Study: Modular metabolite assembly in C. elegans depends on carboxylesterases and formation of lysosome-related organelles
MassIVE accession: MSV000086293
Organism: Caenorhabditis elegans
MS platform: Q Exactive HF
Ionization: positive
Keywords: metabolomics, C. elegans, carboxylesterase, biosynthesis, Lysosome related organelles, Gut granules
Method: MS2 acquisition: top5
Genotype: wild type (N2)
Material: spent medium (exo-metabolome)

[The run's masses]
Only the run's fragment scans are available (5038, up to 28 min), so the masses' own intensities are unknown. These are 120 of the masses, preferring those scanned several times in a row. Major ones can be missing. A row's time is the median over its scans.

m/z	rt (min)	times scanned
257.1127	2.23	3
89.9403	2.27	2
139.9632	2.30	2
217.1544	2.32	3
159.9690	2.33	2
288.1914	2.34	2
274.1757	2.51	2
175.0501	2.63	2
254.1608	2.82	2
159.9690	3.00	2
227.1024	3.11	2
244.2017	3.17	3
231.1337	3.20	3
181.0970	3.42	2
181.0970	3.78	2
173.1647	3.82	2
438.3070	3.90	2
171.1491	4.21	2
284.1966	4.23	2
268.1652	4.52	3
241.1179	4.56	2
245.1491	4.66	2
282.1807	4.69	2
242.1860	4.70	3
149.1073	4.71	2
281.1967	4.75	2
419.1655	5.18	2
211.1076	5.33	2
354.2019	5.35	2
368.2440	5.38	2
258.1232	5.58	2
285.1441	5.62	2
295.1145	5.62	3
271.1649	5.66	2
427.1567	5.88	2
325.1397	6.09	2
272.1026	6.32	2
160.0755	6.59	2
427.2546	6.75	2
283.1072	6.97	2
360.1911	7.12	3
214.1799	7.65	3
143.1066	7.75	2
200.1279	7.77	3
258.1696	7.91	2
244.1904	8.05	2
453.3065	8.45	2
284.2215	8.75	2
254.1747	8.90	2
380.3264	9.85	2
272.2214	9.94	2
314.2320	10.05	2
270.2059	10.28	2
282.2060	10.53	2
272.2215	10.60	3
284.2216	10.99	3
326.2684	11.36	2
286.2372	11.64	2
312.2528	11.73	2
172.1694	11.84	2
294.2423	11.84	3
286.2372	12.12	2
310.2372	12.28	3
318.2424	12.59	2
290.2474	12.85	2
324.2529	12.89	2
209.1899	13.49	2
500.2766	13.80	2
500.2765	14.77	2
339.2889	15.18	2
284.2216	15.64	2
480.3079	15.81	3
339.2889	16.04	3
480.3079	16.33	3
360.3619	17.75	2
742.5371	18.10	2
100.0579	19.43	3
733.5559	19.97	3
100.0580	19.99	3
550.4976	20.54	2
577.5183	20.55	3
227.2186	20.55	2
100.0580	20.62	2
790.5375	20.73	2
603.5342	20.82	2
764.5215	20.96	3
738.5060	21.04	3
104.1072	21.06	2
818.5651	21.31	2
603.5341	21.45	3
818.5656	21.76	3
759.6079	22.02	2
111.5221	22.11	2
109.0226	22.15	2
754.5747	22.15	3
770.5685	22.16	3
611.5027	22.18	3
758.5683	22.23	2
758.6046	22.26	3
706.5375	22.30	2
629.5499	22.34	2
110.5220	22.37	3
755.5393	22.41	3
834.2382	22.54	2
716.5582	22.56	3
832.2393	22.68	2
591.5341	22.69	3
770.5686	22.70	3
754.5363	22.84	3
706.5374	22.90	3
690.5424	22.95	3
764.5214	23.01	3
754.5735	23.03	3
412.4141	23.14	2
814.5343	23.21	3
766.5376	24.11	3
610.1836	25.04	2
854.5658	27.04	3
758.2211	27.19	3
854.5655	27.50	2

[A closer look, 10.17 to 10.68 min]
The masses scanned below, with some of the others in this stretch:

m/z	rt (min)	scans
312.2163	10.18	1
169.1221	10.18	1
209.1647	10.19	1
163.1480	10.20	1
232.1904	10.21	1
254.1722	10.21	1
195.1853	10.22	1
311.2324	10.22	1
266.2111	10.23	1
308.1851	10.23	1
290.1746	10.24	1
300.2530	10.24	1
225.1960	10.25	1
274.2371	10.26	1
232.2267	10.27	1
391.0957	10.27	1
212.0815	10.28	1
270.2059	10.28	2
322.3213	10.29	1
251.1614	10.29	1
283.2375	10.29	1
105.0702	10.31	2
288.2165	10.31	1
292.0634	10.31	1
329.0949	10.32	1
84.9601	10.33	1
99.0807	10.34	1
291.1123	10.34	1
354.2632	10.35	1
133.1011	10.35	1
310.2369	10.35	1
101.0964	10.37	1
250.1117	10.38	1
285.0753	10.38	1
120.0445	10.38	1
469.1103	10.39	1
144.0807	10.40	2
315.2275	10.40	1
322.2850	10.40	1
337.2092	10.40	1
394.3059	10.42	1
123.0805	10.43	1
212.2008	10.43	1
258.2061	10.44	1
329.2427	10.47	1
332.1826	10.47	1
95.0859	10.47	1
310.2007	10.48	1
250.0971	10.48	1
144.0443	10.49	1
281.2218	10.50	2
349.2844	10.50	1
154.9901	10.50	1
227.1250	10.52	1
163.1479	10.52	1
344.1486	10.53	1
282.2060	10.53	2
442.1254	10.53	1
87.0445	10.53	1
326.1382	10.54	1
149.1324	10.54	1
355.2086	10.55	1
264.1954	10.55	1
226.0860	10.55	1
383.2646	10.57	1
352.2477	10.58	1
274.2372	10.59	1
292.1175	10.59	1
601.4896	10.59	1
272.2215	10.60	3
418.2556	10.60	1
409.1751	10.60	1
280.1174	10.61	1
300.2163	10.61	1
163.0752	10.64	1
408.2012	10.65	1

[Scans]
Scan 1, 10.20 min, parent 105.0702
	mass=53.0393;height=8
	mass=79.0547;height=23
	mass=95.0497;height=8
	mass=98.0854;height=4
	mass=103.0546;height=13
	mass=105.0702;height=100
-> Ion formula C8H9+; adduct and structure open. (p = 1.00)

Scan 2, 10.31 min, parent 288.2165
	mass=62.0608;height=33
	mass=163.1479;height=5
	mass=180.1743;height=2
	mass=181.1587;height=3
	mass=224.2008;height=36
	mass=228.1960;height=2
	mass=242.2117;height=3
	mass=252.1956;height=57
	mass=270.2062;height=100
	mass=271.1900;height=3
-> Ion formula C15H30NO4+; adduct and structure open. (p = 1.00)

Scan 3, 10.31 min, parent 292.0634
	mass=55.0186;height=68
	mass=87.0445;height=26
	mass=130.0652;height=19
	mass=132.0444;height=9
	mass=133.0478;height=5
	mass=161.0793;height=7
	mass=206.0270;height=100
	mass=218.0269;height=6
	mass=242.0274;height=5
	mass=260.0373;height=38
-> C14H14NO4S+; most likely C14H13NO4S as [M+H]+. No structure assigned. (p = 0.96).
Chance of each structure for C14H13NO4S [M+H]+: COC(=O)CCSC1=C(N)C(=O)c2ccccc2C1=O (in silico): 0.18; none of these: 0.82

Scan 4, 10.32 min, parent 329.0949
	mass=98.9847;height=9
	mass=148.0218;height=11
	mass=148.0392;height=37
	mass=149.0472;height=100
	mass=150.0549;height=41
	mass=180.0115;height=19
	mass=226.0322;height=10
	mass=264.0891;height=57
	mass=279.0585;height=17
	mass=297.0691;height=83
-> Mass differences fit CH4O to 297.0691. By mass alone: 150.0549 C8H8NO2+, 148.0392 C8H6NO2+. No formula scored well. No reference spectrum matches.

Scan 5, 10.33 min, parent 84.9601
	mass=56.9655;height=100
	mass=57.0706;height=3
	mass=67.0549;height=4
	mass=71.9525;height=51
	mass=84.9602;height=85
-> Likely inorganic or metal-containing ion. (p = 0.80)

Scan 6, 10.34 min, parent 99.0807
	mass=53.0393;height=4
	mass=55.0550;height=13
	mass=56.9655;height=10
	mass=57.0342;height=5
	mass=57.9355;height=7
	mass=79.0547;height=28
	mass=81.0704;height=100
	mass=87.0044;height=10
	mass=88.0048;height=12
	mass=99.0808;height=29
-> Mass differences fit H2O to 81.0704. C6H11O+; most likely C6H10O as [M+H]+. No structure assigned. (p = 0.79).
Chance of each structure for C6H10O [M+H]+: Cyclohexanone, O=C1CCCCC1: 0.10; none of these: 0.90

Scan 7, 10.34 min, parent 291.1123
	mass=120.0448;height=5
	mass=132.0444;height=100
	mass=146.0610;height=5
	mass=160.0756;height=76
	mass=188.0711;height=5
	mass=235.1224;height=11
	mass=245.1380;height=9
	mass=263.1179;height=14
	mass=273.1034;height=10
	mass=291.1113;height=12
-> C18H15N2O2+; most likely C18H14N2O2 as [M+H]+. No structure assigned. (p = 0.72).
Chance of each structure for C18H14N2O2 [M+H]+: C#Cc1ccccc1NC(=O)Cc1c[nH]c2ccc(O)cc12 (in silico): 0.20; O=C1c2ccccc2N2C(=O)c3ccccc3N3CCC1C32: 0.09; none of these: 0.71

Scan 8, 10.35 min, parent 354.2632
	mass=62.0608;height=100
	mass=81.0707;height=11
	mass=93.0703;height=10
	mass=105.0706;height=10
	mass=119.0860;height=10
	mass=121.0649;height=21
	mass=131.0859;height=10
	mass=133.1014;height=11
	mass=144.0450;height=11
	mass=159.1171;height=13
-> Ion formula C20H36NO4+; adduct and structure open. (p = 0.98)

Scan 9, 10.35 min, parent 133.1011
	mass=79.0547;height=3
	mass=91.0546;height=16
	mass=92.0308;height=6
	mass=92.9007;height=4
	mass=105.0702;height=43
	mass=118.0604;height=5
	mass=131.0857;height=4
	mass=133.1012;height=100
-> Ion formula C10H13+; adduct and structure open. (p = 1.00)

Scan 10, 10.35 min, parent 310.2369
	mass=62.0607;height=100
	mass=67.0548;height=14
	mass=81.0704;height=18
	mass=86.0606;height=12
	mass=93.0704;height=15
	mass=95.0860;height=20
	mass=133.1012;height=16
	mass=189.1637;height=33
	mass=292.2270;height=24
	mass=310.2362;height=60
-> Ion formula C18H32NO3+; adduct and structure open. (p = 0.99)

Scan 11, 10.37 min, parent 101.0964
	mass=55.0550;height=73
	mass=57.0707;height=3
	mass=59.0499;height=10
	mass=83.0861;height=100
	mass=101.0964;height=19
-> Mass differences fit H2O to 83.0861, C3H6 to 59.0499, C2H6O to 55.0550. C6H13O+; most likely C6H12O as [M+H]+. No structure assigned. (p = 0.74)

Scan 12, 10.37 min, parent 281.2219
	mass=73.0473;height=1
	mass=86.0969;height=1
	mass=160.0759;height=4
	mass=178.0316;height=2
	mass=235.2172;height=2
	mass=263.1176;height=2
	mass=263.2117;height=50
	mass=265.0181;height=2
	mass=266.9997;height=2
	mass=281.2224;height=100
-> Ion formula C16H29N2O2+; adduct and structure open. (p = 0.97)

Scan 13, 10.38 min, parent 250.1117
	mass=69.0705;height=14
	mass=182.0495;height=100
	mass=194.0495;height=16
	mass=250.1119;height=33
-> C11H16N5S+; most likely C11H15N5S as [M+H]+. No structure assigned. (p = 0.99).
Chance of each structure for C11H15N5S [M+H]+: N-(3-methylbut-2-enyl)-2-methylsulfanyl-7H-purin-6-amine, CSc1nc(NCC=C(C)C)c2[nH]cnc2n1: 0.37; none of these: 0.63

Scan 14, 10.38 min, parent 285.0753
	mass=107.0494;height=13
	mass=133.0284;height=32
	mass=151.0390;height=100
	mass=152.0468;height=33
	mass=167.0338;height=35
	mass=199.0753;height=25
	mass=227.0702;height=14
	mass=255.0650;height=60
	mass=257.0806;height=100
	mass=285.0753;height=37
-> Mass differences fit CO to 257.0806, CH2O to 255.0650, C3H2O3 to 199.0753. C16H13O5+; most likely C16H12O5 as [M+H]+. No structure assigned. (p = 0.82)

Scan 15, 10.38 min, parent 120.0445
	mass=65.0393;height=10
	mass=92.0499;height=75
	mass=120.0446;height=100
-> Ion formula C7H6NO+; adduct and structure open. (p = 1.00)

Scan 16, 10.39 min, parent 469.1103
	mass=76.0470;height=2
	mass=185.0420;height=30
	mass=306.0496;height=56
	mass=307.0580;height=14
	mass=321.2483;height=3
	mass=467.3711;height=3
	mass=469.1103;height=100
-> Mass differences fit C6H10O5 to 307.0580. Tentative composition C22H22NaO10+.

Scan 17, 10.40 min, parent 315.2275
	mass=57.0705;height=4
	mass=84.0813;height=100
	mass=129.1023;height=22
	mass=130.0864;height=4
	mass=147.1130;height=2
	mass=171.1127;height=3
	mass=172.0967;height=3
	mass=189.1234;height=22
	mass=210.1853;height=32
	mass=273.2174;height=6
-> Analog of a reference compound (CC(=O)NC(CCCCNC1CCCC1)C(=O)O); mass difference +58.0419, +C3H6O. So [M+H]+ of C16H30N2O4. Treat the relationship as a lead only.

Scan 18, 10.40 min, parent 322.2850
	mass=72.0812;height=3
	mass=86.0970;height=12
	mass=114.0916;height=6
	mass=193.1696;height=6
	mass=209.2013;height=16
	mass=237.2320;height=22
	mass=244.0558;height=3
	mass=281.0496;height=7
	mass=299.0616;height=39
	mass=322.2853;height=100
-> By mass alone: 114.0916 C6H12NO+, 86.0970 C5H12N+, 72.0812 C4H10N+. Possible markers: 86.0970 (leucine or isoleucine immonium). No formula scored well. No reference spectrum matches.

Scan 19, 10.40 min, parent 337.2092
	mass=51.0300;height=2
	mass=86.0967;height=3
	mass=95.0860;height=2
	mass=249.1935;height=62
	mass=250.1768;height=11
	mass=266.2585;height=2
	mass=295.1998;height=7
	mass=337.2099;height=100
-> Comes out with scan 17, and together they fit one molecule, C16H30N2O4, as [M+H]+ there and [M+Na]+ here. That would make the ion C16H30N2NaO4+.

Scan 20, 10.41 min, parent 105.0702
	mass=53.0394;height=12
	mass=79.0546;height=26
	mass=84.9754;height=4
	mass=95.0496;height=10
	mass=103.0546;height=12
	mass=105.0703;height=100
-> Ion formula C8H9+; adduct and structure open. (p = 1.00)

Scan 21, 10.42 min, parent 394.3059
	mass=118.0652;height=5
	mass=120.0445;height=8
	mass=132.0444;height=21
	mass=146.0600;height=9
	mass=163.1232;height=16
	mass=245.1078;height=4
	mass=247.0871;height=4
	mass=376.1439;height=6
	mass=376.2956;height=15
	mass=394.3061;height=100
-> Mass differences fit H2O to 376.2956. Tentative composition C22H40N3O3+. (p = 0.78)

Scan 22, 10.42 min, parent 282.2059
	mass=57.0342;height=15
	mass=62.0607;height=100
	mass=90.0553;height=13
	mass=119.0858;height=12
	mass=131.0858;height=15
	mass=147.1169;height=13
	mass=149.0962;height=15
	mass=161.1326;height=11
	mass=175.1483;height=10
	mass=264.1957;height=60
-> Ion formula C16H28NO3+; adduct and structure open. (p = 1.00)

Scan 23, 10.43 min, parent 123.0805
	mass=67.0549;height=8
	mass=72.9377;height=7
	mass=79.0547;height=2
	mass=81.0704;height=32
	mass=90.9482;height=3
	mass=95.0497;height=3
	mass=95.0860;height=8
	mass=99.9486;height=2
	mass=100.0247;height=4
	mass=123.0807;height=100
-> Ion formula C8H11O+; adduct and structure open. (p = 1.00)

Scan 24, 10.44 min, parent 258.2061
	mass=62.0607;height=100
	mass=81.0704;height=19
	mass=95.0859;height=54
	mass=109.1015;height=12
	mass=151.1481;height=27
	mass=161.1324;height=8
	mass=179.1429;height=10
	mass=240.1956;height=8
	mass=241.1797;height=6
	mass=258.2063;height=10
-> C14H28NO3+; most likely C14H27NO3 as [M+H]+. No structure assigned. (p = 0.86)

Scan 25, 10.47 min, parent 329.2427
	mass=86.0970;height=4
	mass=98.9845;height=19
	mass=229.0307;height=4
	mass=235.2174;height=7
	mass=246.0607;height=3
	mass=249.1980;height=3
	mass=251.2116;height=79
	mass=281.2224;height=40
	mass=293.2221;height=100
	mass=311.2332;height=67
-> Mass differences fit H2O to 311.2332, 2 H2O to 293.2221. No formula scored well. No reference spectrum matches.

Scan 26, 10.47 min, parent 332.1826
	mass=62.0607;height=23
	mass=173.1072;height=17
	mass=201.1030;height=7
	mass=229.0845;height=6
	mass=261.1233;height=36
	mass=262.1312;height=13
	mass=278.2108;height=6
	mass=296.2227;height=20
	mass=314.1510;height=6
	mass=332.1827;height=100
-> Ion formula C17H27NNaO4+; adduct and structure open. Another ion of the same compound would help confirm this.

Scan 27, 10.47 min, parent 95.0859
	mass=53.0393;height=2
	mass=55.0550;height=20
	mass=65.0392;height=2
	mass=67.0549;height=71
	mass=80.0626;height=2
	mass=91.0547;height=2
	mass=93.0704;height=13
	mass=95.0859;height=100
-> Ion formula C7H11+; adduct and structure open. (p = 1.00).
Chance of each structure for C7H12O [M+H-H2O]+: 2E,4Z-Heptadien-1-ol, CCC=CC=CCO: 0.13; none of these: 0.87

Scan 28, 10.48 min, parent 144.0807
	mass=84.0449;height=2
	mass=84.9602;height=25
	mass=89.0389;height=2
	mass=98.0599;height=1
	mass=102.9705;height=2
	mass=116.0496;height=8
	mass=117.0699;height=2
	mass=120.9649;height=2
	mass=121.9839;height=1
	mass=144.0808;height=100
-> Mass differences fit C2H4 to 116.0496. Tentative composition C10H10N+.

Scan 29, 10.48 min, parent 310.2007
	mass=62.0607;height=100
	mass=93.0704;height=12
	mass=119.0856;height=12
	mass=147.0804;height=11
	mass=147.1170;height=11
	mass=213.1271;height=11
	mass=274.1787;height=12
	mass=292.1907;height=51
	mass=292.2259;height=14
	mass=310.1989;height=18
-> Ion formula C17H28NO4+; adduct and structure open. (p = 0.98)

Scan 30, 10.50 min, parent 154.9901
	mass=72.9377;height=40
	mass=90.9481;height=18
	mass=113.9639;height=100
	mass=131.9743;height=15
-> Likely inorganic or metal-containing ion. (p = 0.80)

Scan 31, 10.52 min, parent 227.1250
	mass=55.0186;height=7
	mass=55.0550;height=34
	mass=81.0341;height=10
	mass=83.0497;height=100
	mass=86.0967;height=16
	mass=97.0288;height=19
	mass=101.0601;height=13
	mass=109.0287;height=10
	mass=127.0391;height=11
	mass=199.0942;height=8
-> By mass alone: 101.0601 C5H9O2+. No formula scored well. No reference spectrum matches.

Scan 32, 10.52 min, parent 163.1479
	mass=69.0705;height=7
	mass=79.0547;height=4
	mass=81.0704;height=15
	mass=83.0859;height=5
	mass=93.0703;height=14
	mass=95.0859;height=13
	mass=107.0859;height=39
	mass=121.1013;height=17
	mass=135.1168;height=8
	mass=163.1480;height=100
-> Ion formula C12H19+; adduct and structure open. (p = 1.00)

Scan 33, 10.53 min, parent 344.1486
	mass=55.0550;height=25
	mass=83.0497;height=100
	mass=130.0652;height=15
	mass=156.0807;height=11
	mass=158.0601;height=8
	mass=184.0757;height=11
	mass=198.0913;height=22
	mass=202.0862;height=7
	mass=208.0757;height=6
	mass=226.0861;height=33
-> Mass differences fit C6H10O4 to 198.0913. Tentative composition C19H22NO5+. (p = 0.77)

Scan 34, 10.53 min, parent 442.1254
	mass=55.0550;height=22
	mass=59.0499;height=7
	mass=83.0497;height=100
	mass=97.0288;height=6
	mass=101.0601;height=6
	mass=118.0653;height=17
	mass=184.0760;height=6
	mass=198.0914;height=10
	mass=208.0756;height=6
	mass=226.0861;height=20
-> Tentatively CC=C(C)C(=O)OCC1OC(n2ccc3ccccc32)C(O)C(OP(=O)(O)O)C1O or a related isomer (C19H24NO9P, [M+H]+). (p = 0.52).
Chance of each structure for C19H24NO9P [M+H]+: CC=C(C)C(=O)OCC1OC(n2ccc3ccccc32)C(O)C(OP(=O)(O)O)C1O: 0.32; CC=C(C)C(=O)OC1C(OP(=O)(O)O)C(O)C(CO)OC1n1ccc2ccccc21: 0.17; none of these: 0.51

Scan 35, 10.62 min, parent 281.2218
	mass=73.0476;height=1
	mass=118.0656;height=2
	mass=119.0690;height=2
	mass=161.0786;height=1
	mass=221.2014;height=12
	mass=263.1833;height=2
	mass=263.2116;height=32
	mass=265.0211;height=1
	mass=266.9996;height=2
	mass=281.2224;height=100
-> Ion formula C16H29N2O2+; adduct and structure open. (p = 0.96)

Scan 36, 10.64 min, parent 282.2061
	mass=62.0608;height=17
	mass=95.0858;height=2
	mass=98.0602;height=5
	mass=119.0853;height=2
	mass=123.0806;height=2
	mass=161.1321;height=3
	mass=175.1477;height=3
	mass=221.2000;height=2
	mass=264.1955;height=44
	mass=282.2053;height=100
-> Mass differences fit H2O to 264.1955. By mass alone: 123.0806 C8H11O+, 98.0602 C5H8NO+, 95.0858 C7H11+. No formula scored well. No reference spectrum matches.

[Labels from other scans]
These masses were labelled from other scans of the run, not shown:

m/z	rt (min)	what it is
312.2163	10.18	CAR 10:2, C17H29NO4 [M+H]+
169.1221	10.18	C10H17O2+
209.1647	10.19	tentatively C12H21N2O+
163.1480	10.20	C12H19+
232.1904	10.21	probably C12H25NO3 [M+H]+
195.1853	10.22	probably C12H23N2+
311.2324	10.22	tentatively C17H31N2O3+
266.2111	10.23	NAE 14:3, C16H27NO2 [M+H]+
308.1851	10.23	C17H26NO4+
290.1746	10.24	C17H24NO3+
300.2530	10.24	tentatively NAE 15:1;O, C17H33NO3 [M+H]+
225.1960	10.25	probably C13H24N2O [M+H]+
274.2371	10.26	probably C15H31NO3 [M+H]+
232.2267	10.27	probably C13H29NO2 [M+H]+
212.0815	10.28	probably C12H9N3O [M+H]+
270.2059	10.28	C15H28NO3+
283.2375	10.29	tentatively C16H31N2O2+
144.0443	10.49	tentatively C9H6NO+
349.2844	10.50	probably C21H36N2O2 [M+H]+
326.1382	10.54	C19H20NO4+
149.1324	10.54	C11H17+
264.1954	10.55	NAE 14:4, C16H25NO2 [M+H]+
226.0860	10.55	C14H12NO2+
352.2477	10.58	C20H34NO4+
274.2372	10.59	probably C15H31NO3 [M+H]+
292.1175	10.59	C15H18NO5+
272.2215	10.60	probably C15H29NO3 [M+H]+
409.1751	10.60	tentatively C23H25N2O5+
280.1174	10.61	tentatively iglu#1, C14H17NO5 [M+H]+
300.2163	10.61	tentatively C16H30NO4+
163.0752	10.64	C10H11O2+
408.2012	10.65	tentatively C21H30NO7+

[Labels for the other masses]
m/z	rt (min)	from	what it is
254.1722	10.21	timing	probably [M+Na]+ of the molecule that gives 232.1904 (C12H25NO3)
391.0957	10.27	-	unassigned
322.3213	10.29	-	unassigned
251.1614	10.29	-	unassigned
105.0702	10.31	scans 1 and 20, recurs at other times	C8H9+ (perhaps background, or a peak's tail)
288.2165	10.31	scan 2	C15H30NO4+
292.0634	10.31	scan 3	probably C14H13NO4S [M+H]+
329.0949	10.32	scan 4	unassigned
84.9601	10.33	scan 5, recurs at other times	probably an inorganic or metal-containing ion (perhaps background, or a peak's tail)
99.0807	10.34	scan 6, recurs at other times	probably C6H10O [M+H]+ (perhaps background, or a peak's tail)
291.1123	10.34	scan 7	probably C18H14N2O2 [M+H]+
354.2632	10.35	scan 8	C20H36NO4+
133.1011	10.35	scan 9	C10H13+
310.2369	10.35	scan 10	C18H32NO3+
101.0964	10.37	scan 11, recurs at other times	probably C6H12O [M+H]+ (perhaps background, or a peak's tail)
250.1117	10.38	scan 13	probably C11H15N5S [M+H]+
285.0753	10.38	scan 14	probably C16H12O5 [M+H]+
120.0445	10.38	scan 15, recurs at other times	C7H6NO+ (perhaps background, or a peak's tail)
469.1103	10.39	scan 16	tentatively C22H22NaO10+
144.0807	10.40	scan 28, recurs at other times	tentatively C10H10N+ (perhaps background, or a peak's tail)
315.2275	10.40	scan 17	probably C16H30N2O4 [M+H]+
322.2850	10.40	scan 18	unassigned
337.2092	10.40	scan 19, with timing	probably [M+Na]+ of the molecule that gives 315.2275 (C16H30N2O4)
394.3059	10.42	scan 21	tentatively C22H40N3O3+
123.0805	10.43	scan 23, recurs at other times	C8H11O+ (perhaps background, or a peak's tail)
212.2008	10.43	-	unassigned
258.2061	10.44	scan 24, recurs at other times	probably C14H27NO3 [M+H]+ (perhaps background, or a peak's tail)
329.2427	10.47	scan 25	unassigned
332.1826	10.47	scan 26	probably C17H27NNaO4+
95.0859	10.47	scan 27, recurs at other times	C7H11+ (perhaps background, or a peak's tail)
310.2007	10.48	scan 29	C17H28NO4+
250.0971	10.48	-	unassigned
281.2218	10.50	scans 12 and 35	C16H29N2O2+
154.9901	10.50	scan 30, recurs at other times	probably an inorganic or metal-containing ion (perhaps background, or a peak's tail)
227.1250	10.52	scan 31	unassigned
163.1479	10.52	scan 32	C12H19+
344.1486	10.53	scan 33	tentatively C19H22NO5+
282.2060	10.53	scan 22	C16H28NO3+
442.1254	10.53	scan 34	tentatively CC=C(C)C(=O)OCC1OC(n2ccc3ccccc32)C(O)C(OP(=O)(O)O)C1O or an isomer, C19H24NO9P [M+H]+
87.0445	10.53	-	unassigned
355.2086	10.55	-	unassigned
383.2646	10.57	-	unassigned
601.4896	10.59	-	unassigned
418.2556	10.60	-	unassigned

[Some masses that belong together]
- At 10.21 min, 2 masses probably come from one molecule, C12H25NO3: 232.1904 [M+H]+ and 254.1722 [M+Na]+.
- At 10.40 min, 2 masses probably come from one molecule, C16H30N2O4: 315.2275 [M+H]+ and 337.2092 [M+Na]+.